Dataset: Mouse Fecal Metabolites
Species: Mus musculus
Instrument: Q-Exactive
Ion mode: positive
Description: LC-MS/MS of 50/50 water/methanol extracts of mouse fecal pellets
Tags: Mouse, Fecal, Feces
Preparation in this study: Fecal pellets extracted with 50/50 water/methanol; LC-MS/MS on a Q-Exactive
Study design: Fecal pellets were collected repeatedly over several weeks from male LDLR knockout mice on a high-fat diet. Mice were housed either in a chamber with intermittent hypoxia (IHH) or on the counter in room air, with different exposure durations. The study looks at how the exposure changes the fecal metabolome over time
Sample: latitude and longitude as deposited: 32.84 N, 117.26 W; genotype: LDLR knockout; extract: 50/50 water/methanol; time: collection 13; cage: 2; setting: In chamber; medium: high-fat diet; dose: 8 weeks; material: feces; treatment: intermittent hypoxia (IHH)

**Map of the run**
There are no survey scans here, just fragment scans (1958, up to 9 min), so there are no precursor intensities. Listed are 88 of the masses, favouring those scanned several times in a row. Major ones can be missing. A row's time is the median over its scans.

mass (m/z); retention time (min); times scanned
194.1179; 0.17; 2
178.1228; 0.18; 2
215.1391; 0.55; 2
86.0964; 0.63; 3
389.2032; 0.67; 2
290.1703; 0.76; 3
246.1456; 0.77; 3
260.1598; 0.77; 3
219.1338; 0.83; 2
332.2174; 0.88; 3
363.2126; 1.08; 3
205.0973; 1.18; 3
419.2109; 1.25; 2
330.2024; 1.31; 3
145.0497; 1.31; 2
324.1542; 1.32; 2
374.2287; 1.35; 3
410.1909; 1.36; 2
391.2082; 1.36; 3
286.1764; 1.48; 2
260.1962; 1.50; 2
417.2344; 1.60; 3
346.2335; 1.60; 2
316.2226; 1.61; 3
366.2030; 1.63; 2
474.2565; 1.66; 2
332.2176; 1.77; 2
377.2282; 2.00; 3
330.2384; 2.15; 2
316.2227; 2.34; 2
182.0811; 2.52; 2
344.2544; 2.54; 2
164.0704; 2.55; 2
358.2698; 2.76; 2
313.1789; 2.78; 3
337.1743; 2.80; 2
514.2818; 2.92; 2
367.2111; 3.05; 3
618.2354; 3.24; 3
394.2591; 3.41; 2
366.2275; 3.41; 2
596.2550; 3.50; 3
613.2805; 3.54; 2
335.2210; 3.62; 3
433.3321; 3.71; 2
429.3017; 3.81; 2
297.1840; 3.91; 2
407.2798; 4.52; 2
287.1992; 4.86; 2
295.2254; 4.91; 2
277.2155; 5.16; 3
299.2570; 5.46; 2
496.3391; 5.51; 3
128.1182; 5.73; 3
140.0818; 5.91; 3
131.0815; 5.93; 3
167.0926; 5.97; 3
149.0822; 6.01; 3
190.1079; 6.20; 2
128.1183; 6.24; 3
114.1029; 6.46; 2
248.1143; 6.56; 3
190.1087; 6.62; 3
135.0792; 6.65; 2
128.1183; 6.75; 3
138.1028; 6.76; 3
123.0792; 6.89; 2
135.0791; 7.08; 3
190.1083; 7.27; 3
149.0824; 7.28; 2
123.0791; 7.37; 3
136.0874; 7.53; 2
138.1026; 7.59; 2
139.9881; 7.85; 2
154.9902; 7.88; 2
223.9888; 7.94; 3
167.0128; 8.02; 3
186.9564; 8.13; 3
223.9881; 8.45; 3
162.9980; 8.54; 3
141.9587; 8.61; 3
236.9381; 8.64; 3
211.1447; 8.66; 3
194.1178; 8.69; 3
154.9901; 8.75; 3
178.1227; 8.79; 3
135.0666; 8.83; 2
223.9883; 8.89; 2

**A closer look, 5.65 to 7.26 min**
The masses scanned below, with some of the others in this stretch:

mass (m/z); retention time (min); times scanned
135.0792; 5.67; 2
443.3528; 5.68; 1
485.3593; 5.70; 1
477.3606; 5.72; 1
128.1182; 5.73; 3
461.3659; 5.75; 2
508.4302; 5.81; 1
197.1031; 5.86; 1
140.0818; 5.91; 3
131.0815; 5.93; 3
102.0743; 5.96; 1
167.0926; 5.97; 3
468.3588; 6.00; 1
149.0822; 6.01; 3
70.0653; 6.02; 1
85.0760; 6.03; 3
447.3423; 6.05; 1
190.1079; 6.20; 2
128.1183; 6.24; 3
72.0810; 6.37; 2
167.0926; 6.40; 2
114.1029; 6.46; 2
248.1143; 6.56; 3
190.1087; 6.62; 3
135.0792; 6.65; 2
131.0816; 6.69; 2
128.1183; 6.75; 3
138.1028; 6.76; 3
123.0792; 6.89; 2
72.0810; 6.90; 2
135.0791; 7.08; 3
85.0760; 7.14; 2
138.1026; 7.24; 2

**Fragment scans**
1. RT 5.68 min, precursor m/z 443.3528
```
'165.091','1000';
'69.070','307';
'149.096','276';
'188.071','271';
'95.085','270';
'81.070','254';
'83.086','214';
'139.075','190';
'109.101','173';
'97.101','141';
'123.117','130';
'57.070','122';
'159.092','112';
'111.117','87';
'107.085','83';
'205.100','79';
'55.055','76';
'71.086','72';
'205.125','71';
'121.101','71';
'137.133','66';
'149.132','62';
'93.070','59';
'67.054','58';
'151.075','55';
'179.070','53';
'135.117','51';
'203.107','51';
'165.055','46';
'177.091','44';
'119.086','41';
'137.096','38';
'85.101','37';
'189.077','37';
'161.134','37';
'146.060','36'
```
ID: Composition C29H47O3+; not identified further. (p = 0.98). Class: Prenol lipids. This scan alone may not settle the call.
Assigned peaks: 55.055 C4H7+; 57.070 C4H9+; 67.054 C5H7+; 69.070 C5H9+; 71.086 C5H11+; 81.070 C6H9+; 83.086 C6H11+; 93.070 C7H9+; 95.085 C7H11+; 97.101 C7H13+; 107.085 C8H11+; 109.101 C8H13+; 111.117 C8H15+; 119.086 C9H11+; 121.101 C9H13+; 123.117 C9H15+; 135.117 C10H15+; 137.133 C10H17+; 139.075 C8H11O2+; 149.096 C10H13O+; 149.132 C11H17+; 151.075 C9H11O2+; 165.055 C9H9O3+; 165.091 C10H13O2+; 177.091 C11H13O2+; 179.070 C10H11O3+; 203.107 C13H15O2+; 205.100 C16H13+

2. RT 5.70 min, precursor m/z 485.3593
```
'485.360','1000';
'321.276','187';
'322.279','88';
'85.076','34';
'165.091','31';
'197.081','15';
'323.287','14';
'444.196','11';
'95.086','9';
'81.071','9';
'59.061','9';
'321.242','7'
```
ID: Likely formula C29H50O4 ([M+Na]+, ion C29H50NaO4+). This ion alone may not settle the call. (p = 0.72).
Assigned peaks: 81.071 C6H9+; 95.086 C7H11+; 165.091 C10H13O2+; 197.081 C10H13O4+; 321.276 C19H38NaO2+ loss of C10H12O2; 485.360 C29H50NaO4+ (precursor)

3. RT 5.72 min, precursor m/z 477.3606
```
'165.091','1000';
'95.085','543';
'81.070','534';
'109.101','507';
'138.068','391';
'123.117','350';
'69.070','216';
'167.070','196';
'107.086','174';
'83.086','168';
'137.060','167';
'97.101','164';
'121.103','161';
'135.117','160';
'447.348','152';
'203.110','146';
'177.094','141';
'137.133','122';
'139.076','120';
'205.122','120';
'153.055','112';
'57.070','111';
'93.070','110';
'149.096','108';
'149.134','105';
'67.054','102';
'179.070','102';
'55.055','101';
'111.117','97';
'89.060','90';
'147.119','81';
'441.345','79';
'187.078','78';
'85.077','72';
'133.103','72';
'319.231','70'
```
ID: Likely formula C29H48O5 ([M+H]+, ion C29H49O5+). (p = 0.85). Class: Prenol lipids.
Assigned peaks: 55.055 C4H7+; 57.070 C4H9+; 67.054 C5H7+; 69.070 C5H9+; 81.070 C6H9+; 83.086 C6H11+; 93.070 C7H9+; 95.085 C7H11+; 97.101 C7H13+; 107.086 C8H11+; 109.101 C8H13+; 111.117 C8H15+; 123.117 C9H15+; 135.117 C10H15+; 137.060 C8H9O2+; 137.133 C10H17+; 139.076 C8H11O2+; 149.096 C10H13O+; 153.055 C8H9O3+; 165.091 C10H13O2+; 167.070 C9H11O3+; 179.070 C10H11O3+; 205.122 C13H17O2+; 447.348 C28H47O4+ loss of CH2O
Chance of each structure for C29H48O5 [M+H]+: CC1=C(C)C(=O)C(CCC(C)(O)CCCC(C)CCCC(C)CCCC(C)C(=O)O)=C(C)C1=O, p=0.20; not listed, p=0.80

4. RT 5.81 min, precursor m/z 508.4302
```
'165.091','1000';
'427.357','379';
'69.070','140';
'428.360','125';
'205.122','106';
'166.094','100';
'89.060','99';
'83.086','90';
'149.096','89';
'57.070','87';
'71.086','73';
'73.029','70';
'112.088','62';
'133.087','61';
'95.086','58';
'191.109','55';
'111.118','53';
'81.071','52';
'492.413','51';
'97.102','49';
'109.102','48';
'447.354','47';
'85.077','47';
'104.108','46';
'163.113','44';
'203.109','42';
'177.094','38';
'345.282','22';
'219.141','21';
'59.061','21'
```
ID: Likely formula C31H54O4 ([M+NH4]+, ion C31H58NO4+). (p = 0.77).
Assigned peaks: 57.070 C4H9+; 69.070 C5H9+; 71.086 C5H11+; 73.029 C3H5O2+; 81.071 C6H9+; 83.086 C6H11+; 95.086 C7H11+; 97.102 C7H13+; 109.102 C8H13+; 111.118 C8H15+; 149.096 C10H13O+; 165.091 C10H13O2+; 205.122 C13H17O2+; 427.357 C29H47O2+

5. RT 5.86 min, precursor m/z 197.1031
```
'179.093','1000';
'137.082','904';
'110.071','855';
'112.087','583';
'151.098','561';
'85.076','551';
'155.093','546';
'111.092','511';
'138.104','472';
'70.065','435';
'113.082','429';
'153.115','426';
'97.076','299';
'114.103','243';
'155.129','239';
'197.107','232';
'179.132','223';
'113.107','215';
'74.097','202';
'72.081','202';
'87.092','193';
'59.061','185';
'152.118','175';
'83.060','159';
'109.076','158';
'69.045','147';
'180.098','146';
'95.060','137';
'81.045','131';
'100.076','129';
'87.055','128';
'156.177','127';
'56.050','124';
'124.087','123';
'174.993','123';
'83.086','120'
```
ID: Tentative composition C8H13N4O2+. (p = 0.72).
Assigned peaks: 56.050 C3H6N+ loss of C5H7N3O2; 59.061 C2H7N2+ loss of C6H6N2O2; 69.045 C3H5N2+ loss of C5H8N2O2; 70.065 C4H8N+ loss of C4H5N3O2; 72.081 C4H10N+ loss of C4H3N3O2; 81.045 C4H5N2+ loss of C4H8N2O2; 83.060 C4H7N2+ loss of C4H6N2O2; 83.086 C6H11+ loss of C2H2N4O2; 85.076 C4H9N2+ loss of C4H4N2O2; 87.055 C3H7N2O+ loss of C5H6N2O; 87.092 C4H11N2+ loss of C4H2N2O2; 95.060 C5H7N2+ loss of C3H6N2O2; 97.076 C5H9N2+ loss of C3H4N2O2; 100.076 C5H10NO+ loss of C3H3N3O; 109.076 C6H9N2+ loss of C2H4N2O2; 110.071 C5H8N3+ loss of C3H5NO2; 111.092 C6H11N2+ loss of C2H2N2O2; 112.087 C5H10N3+ loss of C3H3NO2; 113.082 C4H9N4+ loss of C4H4O2; 113.107 C6H13N2+ loss of C2N2O2; 114.103 C5H12N3+ loss of C3HNO2; 124.087 C6H10N3+ loss of C2H3NO2; 137.082 C6H9N4+ loss of C2H4O2; 151.098 C7H11N4+ loss of CH2O2; 155.093 C6H11N4O+ loss of C2H2O; 179.093 C8H11N4O+ loss of H2O

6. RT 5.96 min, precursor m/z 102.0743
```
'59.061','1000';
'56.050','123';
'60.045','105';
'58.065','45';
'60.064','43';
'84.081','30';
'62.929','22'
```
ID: Unknown.

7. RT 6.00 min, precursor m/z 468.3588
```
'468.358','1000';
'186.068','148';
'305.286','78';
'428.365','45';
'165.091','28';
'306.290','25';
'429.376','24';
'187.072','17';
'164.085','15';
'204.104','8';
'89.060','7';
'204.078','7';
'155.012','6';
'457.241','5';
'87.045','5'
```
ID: Formula candidates: C27H51NO3P+ 0.12.

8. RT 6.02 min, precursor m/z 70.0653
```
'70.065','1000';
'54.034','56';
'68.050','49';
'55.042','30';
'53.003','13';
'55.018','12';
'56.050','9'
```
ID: Likely formula C4H7N ([M+H]+, ion C4H8N+). (p = 0.99).
Assigned peaks: 54.034 C3H4N+ loss of CH4; 56.050 C3H6N+ loss of CH2; 70.065 C4H8N+ (precursor)
Chance of each structure for C4H7N [M+H]+: 1-Pyrroline, C1=NCCC1, p=0.15; 2-methylcyclopropan-1-imine, CC1CC1=N, p=0.04; not listed, p=0.81

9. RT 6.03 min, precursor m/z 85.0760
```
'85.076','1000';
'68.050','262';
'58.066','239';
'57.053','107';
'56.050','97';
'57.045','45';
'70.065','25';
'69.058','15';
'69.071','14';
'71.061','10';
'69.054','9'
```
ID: Likely formula C4H8N2 ([M+H]+, ion C4H9N2+). (p = 0.86).
Assigned peaks: 56.050 C3H6N+ loss of CH3N; 57.045 C2H5N2+ loss of C2H4; 58.066 C3H8N+ loss of HCN; 68.050 C4H6N+ loss of NH3; 85.076 C4H9N2+ (precursor)

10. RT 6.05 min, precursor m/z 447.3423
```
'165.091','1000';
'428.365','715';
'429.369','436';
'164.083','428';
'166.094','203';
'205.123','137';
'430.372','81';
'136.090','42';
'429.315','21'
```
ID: Likely formula C28H46O4 ([M+H]+, ion C28H47O4+). (p = 0.81). Class: Prenol lipids.
Assigned peaks: 165.091 C10H13O2+; 205.123 C13H17O2+
Chance of each structure for C28H46O4 [M+H]+: Cc1c(C)c2c(c(C)c1O)CCC(C)(CCC(C)CCCC(C)CCCC(C)C(=O)O)O2 (in silico), p=0.07; Cc1c(C)c2c(c(C)c1OCCCC(=O)O)CCC(C)(CCCC(C)CCCC(C)C)O2, p=0.04; CCC(Oc1c(C)c(C)c2c(c1C)CCC(C)(CCCC(C)CCCC(C)C)O2)C(=O)O, p=0.03; not listed, p=0.86

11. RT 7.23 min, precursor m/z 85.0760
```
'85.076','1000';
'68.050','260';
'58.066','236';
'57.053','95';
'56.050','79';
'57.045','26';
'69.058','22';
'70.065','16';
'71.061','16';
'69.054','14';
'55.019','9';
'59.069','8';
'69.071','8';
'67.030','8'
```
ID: Likely formula C4H8N2 ([M+H]+, ion C4H9N2+). (p = 0.86).
Assigned peaks: 56.050 C3H6N+ loss of CH3N; 57.045 C2H5N2+ loss of C2H4; 58.066 C3H8N+ loss of HCN; 68.050 C4H6N+ loss of NH3; 71.061 C3H7N2+ loss of CH2; 85.076 C4H9N2+ (precursor)

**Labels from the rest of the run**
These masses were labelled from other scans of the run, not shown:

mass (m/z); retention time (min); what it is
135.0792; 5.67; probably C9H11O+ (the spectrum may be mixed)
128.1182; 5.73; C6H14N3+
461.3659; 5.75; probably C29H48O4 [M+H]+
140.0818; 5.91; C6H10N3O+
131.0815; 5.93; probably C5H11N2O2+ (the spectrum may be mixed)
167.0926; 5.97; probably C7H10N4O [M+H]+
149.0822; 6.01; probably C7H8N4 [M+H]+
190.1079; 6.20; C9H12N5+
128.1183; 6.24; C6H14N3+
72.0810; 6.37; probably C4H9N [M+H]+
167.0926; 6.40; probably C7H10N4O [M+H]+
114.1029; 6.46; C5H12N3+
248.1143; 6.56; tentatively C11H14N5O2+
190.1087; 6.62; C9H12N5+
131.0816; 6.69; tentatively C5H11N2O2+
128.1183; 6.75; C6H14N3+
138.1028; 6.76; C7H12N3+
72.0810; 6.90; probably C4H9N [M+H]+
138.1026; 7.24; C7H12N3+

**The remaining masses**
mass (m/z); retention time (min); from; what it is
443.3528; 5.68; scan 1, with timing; probably [M+H-H2O]+ of the molecule that gives 461.3659 (C29H48O4)
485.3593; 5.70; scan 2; probably C29H50O4 [M+Na]+
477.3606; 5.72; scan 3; probably C29H48O5 [M+H]+
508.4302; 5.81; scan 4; probably C31H54O4 [M+NH4]+
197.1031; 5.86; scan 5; tentatively C8H13N4O2+
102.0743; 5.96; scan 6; unknown
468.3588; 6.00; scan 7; unknown
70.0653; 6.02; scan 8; probably C4H7N [M+H]+
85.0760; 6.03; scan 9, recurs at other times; probably C4H8N2 [M+H]+ (perhaps background, or a peak's tail)
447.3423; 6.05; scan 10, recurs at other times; probably C28H46O4 [M+H]+ (perhaps background, or a peak's tail)
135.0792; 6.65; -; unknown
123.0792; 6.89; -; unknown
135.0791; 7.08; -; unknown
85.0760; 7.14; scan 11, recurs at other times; probably C4H8N2 [M+H]+ (perhaps background, or a peak's tail)

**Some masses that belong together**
- At 5.75 min, 2 masses probably come from one molecule, C29H48O4: 461.3659 [M+H]+ and 443.3528 [M+H-H2O]+.